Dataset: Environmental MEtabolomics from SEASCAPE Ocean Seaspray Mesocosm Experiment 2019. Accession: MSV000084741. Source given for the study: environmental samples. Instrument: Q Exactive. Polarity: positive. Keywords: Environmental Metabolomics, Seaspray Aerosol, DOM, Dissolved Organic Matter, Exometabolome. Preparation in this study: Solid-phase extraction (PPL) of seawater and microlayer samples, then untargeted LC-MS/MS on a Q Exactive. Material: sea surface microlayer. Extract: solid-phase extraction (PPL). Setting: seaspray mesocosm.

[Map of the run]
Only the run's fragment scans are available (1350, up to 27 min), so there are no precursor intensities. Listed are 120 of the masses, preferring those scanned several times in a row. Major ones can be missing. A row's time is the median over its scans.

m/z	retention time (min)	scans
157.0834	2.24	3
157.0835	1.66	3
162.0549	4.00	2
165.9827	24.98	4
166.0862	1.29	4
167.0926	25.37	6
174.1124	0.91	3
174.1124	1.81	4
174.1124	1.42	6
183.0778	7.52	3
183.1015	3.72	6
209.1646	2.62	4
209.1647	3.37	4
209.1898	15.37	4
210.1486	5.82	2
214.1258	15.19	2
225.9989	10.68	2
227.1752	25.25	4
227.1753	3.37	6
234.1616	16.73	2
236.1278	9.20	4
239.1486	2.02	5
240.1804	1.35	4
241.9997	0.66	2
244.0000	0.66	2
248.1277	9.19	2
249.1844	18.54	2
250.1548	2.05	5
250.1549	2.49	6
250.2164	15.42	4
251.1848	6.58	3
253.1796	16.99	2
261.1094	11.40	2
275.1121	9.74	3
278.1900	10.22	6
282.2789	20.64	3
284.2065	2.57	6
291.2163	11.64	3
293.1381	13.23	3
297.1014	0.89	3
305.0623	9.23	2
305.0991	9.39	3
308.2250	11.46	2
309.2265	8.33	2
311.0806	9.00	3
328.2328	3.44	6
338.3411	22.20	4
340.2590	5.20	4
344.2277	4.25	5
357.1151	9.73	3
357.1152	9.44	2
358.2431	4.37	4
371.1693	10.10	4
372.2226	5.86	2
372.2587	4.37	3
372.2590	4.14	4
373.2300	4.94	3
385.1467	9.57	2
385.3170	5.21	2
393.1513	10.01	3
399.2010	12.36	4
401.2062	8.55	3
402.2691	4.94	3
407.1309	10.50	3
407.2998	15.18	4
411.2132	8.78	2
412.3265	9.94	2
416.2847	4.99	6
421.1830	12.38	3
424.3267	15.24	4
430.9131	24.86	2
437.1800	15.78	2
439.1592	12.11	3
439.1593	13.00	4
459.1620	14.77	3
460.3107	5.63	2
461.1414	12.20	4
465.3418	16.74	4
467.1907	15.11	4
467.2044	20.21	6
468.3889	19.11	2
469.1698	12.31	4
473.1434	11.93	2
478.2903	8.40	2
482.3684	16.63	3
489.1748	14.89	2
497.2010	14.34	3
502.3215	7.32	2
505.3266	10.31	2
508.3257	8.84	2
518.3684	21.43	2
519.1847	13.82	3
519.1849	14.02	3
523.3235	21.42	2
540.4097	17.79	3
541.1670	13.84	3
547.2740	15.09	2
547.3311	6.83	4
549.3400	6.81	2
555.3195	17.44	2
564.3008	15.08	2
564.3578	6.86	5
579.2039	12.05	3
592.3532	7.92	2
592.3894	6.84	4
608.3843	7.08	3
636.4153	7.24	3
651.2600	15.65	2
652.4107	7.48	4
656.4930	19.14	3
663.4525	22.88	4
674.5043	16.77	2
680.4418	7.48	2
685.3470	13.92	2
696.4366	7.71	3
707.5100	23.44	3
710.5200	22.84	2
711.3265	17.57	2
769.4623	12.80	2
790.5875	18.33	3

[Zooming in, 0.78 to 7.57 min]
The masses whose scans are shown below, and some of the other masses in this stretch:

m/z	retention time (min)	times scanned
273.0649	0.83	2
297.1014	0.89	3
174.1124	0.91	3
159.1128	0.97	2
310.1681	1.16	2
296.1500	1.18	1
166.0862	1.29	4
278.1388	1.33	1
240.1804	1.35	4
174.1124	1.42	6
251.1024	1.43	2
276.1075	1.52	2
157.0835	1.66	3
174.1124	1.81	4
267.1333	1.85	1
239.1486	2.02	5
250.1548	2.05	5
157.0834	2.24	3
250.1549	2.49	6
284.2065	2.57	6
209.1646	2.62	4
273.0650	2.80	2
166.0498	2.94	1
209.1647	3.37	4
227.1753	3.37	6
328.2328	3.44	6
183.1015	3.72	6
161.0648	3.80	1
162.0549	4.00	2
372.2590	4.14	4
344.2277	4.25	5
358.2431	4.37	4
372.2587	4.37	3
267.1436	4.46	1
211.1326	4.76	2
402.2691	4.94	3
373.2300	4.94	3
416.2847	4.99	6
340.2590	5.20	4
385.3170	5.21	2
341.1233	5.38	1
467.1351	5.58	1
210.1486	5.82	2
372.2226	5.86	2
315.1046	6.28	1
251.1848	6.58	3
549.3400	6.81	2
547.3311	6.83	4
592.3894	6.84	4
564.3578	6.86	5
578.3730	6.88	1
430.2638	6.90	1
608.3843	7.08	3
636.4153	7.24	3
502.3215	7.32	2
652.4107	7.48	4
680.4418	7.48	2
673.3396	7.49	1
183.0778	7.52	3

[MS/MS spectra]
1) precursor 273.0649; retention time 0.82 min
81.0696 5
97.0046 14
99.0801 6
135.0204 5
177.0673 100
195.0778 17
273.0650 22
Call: Candidate ion formulas, none certain: C8H19O6P2+ 0.73; C13H15NaO3P+ 0.10; C14H15ClNaO2+ 0.08. If right, neutral C8H18O6P2, [M+H]+. If C8H19O6P2+: assigned ions: 177.0673 C7H14O3P+, 135.0204 C4H8O3P+, 99.0801 C6H11O+, 97.0046 CH6O3P+, 81.0696 C6H9+. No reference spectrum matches.

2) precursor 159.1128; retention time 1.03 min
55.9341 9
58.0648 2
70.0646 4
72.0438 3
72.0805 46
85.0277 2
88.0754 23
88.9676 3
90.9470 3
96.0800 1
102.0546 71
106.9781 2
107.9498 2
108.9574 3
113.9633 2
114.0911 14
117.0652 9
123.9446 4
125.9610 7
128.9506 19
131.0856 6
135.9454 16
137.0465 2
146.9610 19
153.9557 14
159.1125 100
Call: Ion formula probably C7H15N2O2+. Estimated probability 0.77.
Assigned peaks:
70.0646 C4H8N+
72.0805 C4H10N+
88.0754 C4H10NO+
102.0546 C4H8NO2+
114.0911 C6H12NO+
117.0652 C4H9N2O2+
159.1125 C7H15N2O2+ (precursor)
Possible structures for C7H14N2O2 [M+H]+ (probability):
2-amino-4-(prop-2-enylamino)butanoic acid, C=CCNCCC(N)C(=O)O 0.10
other 0.90

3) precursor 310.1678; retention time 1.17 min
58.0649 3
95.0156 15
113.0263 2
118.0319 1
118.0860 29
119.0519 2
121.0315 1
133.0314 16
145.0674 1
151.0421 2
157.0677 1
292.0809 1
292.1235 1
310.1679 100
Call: Candidate ion formulas, none certain: C13H28NO5S+ 0.89. If right, neutral C13H27NO5S, [M+H]+. If C13H28NO5S+: fragments: 151.0421 C5H11O3S+, 133.0314 C5H9O2S+, 119.0519 C5H11OS+, 118.0860 C5H12NO2+, 95.0156 C2H7O2S+, 58.0649 C3H8N+. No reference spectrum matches.

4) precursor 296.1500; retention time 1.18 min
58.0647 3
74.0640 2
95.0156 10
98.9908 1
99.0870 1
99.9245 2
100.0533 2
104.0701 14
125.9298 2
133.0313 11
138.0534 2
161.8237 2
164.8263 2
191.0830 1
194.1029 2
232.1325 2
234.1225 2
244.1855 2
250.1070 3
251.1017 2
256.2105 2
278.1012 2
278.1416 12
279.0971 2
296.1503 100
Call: Losses from the precursor: C2H6O to 250.1070, CH2O2 + H2O to 232.1325. Fragments with one fitting formula: 104.0701 C4H10NO2+, 58.0647 C3H8N+. No confident formula. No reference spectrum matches.

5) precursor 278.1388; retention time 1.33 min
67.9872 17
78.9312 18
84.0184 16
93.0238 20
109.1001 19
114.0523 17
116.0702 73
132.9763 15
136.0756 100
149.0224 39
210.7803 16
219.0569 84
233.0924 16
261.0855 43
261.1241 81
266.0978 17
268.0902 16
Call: Fragments with one fitting formula: 136.0756 C8H10NO+, 116.0702 C5H10NO2+. No confident formula. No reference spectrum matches.

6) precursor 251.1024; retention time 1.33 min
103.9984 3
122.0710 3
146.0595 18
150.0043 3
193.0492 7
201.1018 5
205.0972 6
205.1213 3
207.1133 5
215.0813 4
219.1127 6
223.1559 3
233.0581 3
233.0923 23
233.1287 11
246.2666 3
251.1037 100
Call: Losses from the precursor: H2O to 233.0923, 2 H2O to 215.0813, CO2 to 207.1133, CH2O2 to 205.0972. Fragments with one fitting formula: 122.0710 C6H8N3+. No confident formula. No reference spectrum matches.

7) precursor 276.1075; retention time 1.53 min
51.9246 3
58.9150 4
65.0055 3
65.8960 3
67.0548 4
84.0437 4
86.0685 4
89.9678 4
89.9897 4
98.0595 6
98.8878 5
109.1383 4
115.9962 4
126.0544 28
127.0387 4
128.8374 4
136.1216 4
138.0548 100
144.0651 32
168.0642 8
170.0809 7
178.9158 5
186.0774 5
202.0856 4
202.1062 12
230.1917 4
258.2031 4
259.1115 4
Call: Likely N-Acetylmuramic Acid, CC(=O)NC1C(O)OC(CO)C(O)C1OC(C)C(=O)O (C11H19NO8, [M+H-H2O]+). Estimated probability 0.73. Likely class: Organooxygen compounds.
Assigned peaks:
84.0437 C4H6NO+
98.0595 C5H8NO+
126.0544 C6H8NO2+
127.0387 C6H7O3+
138.0548 C7H8NO2+
144.0651 C6H10NO3+
168.0642 C8H10NO3+
170.0809 C8H12NO3+
202.1062 C9H16NO4+
Possible structures (probability):
N-Acetylmuramic Acid, CC(=O)NC1C(O)OC(CO)C(O)C1OC(C)C(=O)O as [M+H-H2O]+ 0.73
CC(O)=NC1C2OCC(O2)C(O)C1OC(C)C(=O)O as [M+H]+ 0.13
other 0.14

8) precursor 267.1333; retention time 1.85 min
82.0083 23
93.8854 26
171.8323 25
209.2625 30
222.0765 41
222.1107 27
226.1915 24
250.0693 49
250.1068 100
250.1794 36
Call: Composition C13H19N2O4+; not identified further. A better scan would help confirm this. Much of the strong signal is not assigned to this ion.

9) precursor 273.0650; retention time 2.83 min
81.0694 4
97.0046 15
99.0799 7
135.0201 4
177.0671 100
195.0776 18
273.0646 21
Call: Candidate ion formulas, none certain: C8H19O6P2+ 0.68. If right, neutral C8H18O6P2, [M+H]+. If C8H19O6P2+: assigned product ions: 177.0671 C7H14O3P+, 99.0799 C6H11O+, 97.0046 CH6O3P+, 81.0694 C6H9+. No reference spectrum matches.

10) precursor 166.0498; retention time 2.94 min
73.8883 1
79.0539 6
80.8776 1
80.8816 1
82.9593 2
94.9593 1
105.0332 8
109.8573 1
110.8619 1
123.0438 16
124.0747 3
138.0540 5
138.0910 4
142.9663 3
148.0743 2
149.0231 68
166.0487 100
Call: Composition C8H8NO3+; not identified further. Estimated probability 1.00. Likely class: Benzene and substituted derivatives.
Assigned peaks:
79.0539 C6H7+
105.0332 C7H5O+
123.0438 C7H7O2+
138.0540 C7H8NO2+
149.0231 C8H5O3+
166.0487 C8H8NO3+ (precursor)

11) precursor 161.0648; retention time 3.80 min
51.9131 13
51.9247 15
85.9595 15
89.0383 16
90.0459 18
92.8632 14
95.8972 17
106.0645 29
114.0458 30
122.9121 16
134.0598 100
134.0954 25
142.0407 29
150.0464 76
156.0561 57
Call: No confident formula. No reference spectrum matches.

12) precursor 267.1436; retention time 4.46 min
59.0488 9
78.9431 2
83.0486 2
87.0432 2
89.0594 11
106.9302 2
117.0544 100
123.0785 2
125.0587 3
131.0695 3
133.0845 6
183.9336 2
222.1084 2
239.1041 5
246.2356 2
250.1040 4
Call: C11H23O7+; most likely C11H22O7 as [M+H]+. No structure assigned. Estimated probability 0.97. Likely class: Carboxylic acids and derivatives.
Assigned peaks:
59.0488 C3H7O+
89.0594 C4H9O2+
117.0544 C5H9O3+
Possible structures for C11H22O7 [M+H]+ (probability):
COC(=O)COCCOCCOCCOCCO 0.26
other 0.74

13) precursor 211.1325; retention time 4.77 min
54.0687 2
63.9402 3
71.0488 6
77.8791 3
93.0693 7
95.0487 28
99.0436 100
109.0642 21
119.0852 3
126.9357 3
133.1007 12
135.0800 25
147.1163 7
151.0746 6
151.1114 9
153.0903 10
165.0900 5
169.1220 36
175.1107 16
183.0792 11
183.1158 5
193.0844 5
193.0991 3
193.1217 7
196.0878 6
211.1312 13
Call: Composition C12H19O3+; not identified further. Estimated probability 1.00.
Assigned peaks:
71.0488 C4H7O+
93.0693 C7H9+
95.0487 C6H7O+
99.0436 C5H7O2+
109.0642 C7H9O+
133.1007 C10H13+
135.0800 C9H11O+
147.1163 C11H15+
151.0746 C9H11O2+
151.1114 C10H15O+
153.0903 C9H13O2+
165.0900 C10H13O2+
169.1220 C10H17O2+
175.1107 C12H15O+
193.1217 C12H17O2+
211.1312 C12H19O3+ (precursor)

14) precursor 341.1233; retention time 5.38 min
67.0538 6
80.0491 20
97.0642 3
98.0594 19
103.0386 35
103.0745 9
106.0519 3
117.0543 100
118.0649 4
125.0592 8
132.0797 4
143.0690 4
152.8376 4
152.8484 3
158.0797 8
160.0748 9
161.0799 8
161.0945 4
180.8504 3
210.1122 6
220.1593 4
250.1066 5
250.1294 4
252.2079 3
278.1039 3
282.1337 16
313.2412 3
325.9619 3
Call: Fragments with one fitting formula: 125.0592 C7H9O2+, 117.0543 C5H9O3+, 103.0386 C4H7O3+, 98.0594 C5H8NO+, 80.0491 C5H6N+, 67.0538 C5H7+. No confident formula. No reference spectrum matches.

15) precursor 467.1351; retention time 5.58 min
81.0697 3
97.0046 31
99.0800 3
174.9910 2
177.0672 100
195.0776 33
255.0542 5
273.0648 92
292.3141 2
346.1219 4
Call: Candidate ion formulas, none certain: C21H24N4NaO5S+ 0.12. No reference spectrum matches.

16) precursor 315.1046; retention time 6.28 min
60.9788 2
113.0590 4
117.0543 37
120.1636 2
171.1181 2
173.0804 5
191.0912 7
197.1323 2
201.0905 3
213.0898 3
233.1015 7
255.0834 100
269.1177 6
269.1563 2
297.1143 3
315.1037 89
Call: C12H20NaO8+; most likely C12H20O8 as [M+Na]+. No structure assigned. Estimated probability 0.98. Likely class: Glycerolipids.
Assigned peaks:
117.0543 C5H9O3+
173.0804 C8H13O4+
191.0912 C8H15O5+
233.1015 C10H17O6+
255.0834 C10H16NaO6+
315.1037 C12H20NaO8+ (precursor)
Possible structures for C12H20O8 [M+Na]+ (probability):
[3-(2,3-diacetyloxypropoxy)-2-hydroxypropyl] acetate, CC(=O)OCC(O)COCC(COC(C)=O)OC(C)=O 0.33
CC(=O)OCC(COCC(CO)OC(C)=O)OC(C)=O 0.16
[2-(2,3-diacetyloxypropoxy)-3-hydroxypropyl] acetate, CC(=O)OCC(CO)OCC(COC(C)=O)OC(C)=O 0.09
[3-acetyloxy-2-(2-acetyloxy-1-methoxyethoxy)propyl] acetate, COC(COC(C)=O)OC(COC(C)=O)COC(C)=O 0.03
other 0.39

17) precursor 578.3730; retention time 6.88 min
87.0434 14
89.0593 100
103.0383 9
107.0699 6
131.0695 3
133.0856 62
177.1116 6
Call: C25H56NO13+; most likely C25H52O13 as [M+NH4]+. No structure assigned. Estimated probability 0.95.
Assigned peaks:
87.0434 C4H7O2+
89.0593 C4H9O2+
103.0383 C4H7O3+
107.0699 C4H11O3+
133.0856 C6H13O3+
177.1116 C8H17O4+
Possible structures for C25H52O13 [M+NH4]+ (probability):
COCCOCCOCCOCCOCCOCCOCCOCCOCCOCCOCCOCCO 0.19
CC(O)COCCOCCOCCOCCOCCOCCOCCOCCOCCOCCOCCO 0.11
other 0.70

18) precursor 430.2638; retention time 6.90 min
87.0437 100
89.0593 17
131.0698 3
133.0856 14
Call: C18H40NO10+; most likely C18H36O10 as [M+NH4]+. No structure assigned. Estimated probability 1.00.
Assigned peaks:
87.0437 C4H7O2+
89.0593 C4H9O2+
133.0856 C6H13O3+
Possible structures for C18H36O10 [M+NH4]+ (probability):
CC(=O)OCCOCCOCCOCCOCCOCCOCCOCCO (in silico) 0.19
OCCOCCOCCOC=COCCOCCOCCOCCOCCO 0.04
other 0.77

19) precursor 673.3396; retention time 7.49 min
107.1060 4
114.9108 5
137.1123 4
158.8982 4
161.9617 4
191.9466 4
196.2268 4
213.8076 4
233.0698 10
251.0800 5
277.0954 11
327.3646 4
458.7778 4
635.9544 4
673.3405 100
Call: Ion formula probably C28H58KO15+. Another ion of the same compound would help confirm this.

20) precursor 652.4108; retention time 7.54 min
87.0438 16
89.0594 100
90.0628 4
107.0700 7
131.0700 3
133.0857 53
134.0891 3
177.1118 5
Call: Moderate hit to HO-PEG14-OH, C(O)COCCOCCOCCOCCOCCOCCOCCOCCOCCOCCOCCOCCOCCO; C28H58O15 as [M+NH4]+. The formula is firmer than the structure.
Assigned peaks:
87.0438 C4H7O2+
89.0594 C4H9O2+
131.0700 C6H11O3+
133.0857 C6H13O3+
177.1118 C8H17O4+

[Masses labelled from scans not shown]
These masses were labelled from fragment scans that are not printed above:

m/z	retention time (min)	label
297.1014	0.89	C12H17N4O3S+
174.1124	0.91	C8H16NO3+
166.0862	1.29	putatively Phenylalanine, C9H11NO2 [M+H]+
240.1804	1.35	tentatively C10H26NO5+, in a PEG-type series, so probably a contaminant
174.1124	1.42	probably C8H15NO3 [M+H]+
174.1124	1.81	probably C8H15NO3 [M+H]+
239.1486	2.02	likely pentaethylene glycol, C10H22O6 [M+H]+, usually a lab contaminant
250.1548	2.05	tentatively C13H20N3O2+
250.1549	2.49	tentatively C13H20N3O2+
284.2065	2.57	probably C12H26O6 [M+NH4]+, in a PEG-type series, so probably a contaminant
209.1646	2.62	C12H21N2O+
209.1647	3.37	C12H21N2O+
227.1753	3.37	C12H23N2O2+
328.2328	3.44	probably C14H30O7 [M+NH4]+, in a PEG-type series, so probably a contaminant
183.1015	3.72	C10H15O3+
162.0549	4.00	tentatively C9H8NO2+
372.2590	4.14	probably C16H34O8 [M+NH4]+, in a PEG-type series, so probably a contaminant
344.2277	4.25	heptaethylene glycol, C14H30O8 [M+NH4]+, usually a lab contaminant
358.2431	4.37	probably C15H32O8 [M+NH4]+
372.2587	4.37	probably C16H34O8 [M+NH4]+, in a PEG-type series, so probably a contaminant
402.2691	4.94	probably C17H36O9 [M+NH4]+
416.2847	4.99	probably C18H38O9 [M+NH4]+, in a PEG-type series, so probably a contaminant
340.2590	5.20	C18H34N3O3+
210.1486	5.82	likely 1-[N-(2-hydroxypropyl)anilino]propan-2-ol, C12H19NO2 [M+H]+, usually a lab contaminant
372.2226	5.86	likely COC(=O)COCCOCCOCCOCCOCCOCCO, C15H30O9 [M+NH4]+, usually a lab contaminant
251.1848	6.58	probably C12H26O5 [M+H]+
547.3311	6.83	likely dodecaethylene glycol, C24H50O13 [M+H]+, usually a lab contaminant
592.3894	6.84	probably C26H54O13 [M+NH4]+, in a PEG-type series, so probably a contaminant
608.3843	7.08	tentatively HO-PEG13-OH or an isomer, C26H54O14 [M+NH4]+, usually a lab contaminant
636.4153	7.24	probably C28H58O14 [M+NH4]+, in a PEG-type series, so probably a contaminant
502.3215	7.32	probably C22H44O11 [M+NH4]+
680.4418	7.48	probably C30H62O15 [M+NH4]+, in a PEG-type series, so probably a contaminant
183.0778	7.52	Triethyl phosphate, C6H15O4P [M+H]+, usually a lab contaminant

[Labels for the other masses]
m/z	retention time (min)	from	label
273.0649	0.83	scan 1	unassigned
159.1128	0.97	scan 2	tentatively C7H15N2O2+
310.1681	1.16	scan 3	unassigned
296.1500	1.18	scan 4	unassigned
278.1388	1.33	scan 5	unassigned
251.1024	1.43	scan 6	unassigned
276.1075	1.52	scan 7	likely N-Acetylmuramic Acid, C11H19NO8 [M+H-H2O]+
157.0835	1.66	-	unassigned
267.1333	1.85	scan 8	probably C13H19N2O4+ (the spectrum may be mixed)
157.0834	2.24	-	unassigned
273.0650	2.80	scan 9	unassigned
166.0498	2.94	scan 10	C8H8NO3+
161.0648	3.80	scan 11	unassigned
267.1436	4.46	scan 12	probably C11H22O7 [M+H]+
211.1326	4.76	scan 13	C12H19O3+
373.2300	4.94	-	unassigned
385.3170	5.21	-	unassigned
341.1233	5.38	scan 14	unassigned
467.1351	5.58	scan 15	unassigned
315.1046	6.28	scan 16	probably C12H20O8 [M+Na]+
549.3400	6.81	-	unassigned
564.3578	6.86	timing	probably [M+NH4]+ of the molecule that gives 547.3311 (likely dodecaethylene glycol), usually a lab contaminant
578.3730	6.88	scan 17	probably C25H52O13 [M+NH4]+
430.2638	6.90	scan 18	probably C18H36O10 [M+NH4]+, in a PEG-type series, so probably a contaminant
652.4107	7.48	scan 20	tentatively HO-PEG14-OH or an isomer, C28H58O15 [M+NH4]+, usually a lab contaminant
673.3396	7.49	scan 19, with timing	probably [M+K]+ of the molecule that gives 652.4107 (tentatively HO-PEG14-OH or an isomer), usually a lab contaminant

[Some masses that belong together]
- At 6.83 min, 2 masses probably come from one molecule, likely dodecaethylene glycol (C24H50O13), usually a lab contaminant: 547.3311 [M+H]+ and 564.3578 [M+NH4]+.
- At 7.48 min, 2 masses probably come from one molecule, tentatively HO-PEG14-OH or an isomer (C28H58O15), usually a lab contaminant: 652.4107 [M+NH4]+ and 673.3396 [M+K]+.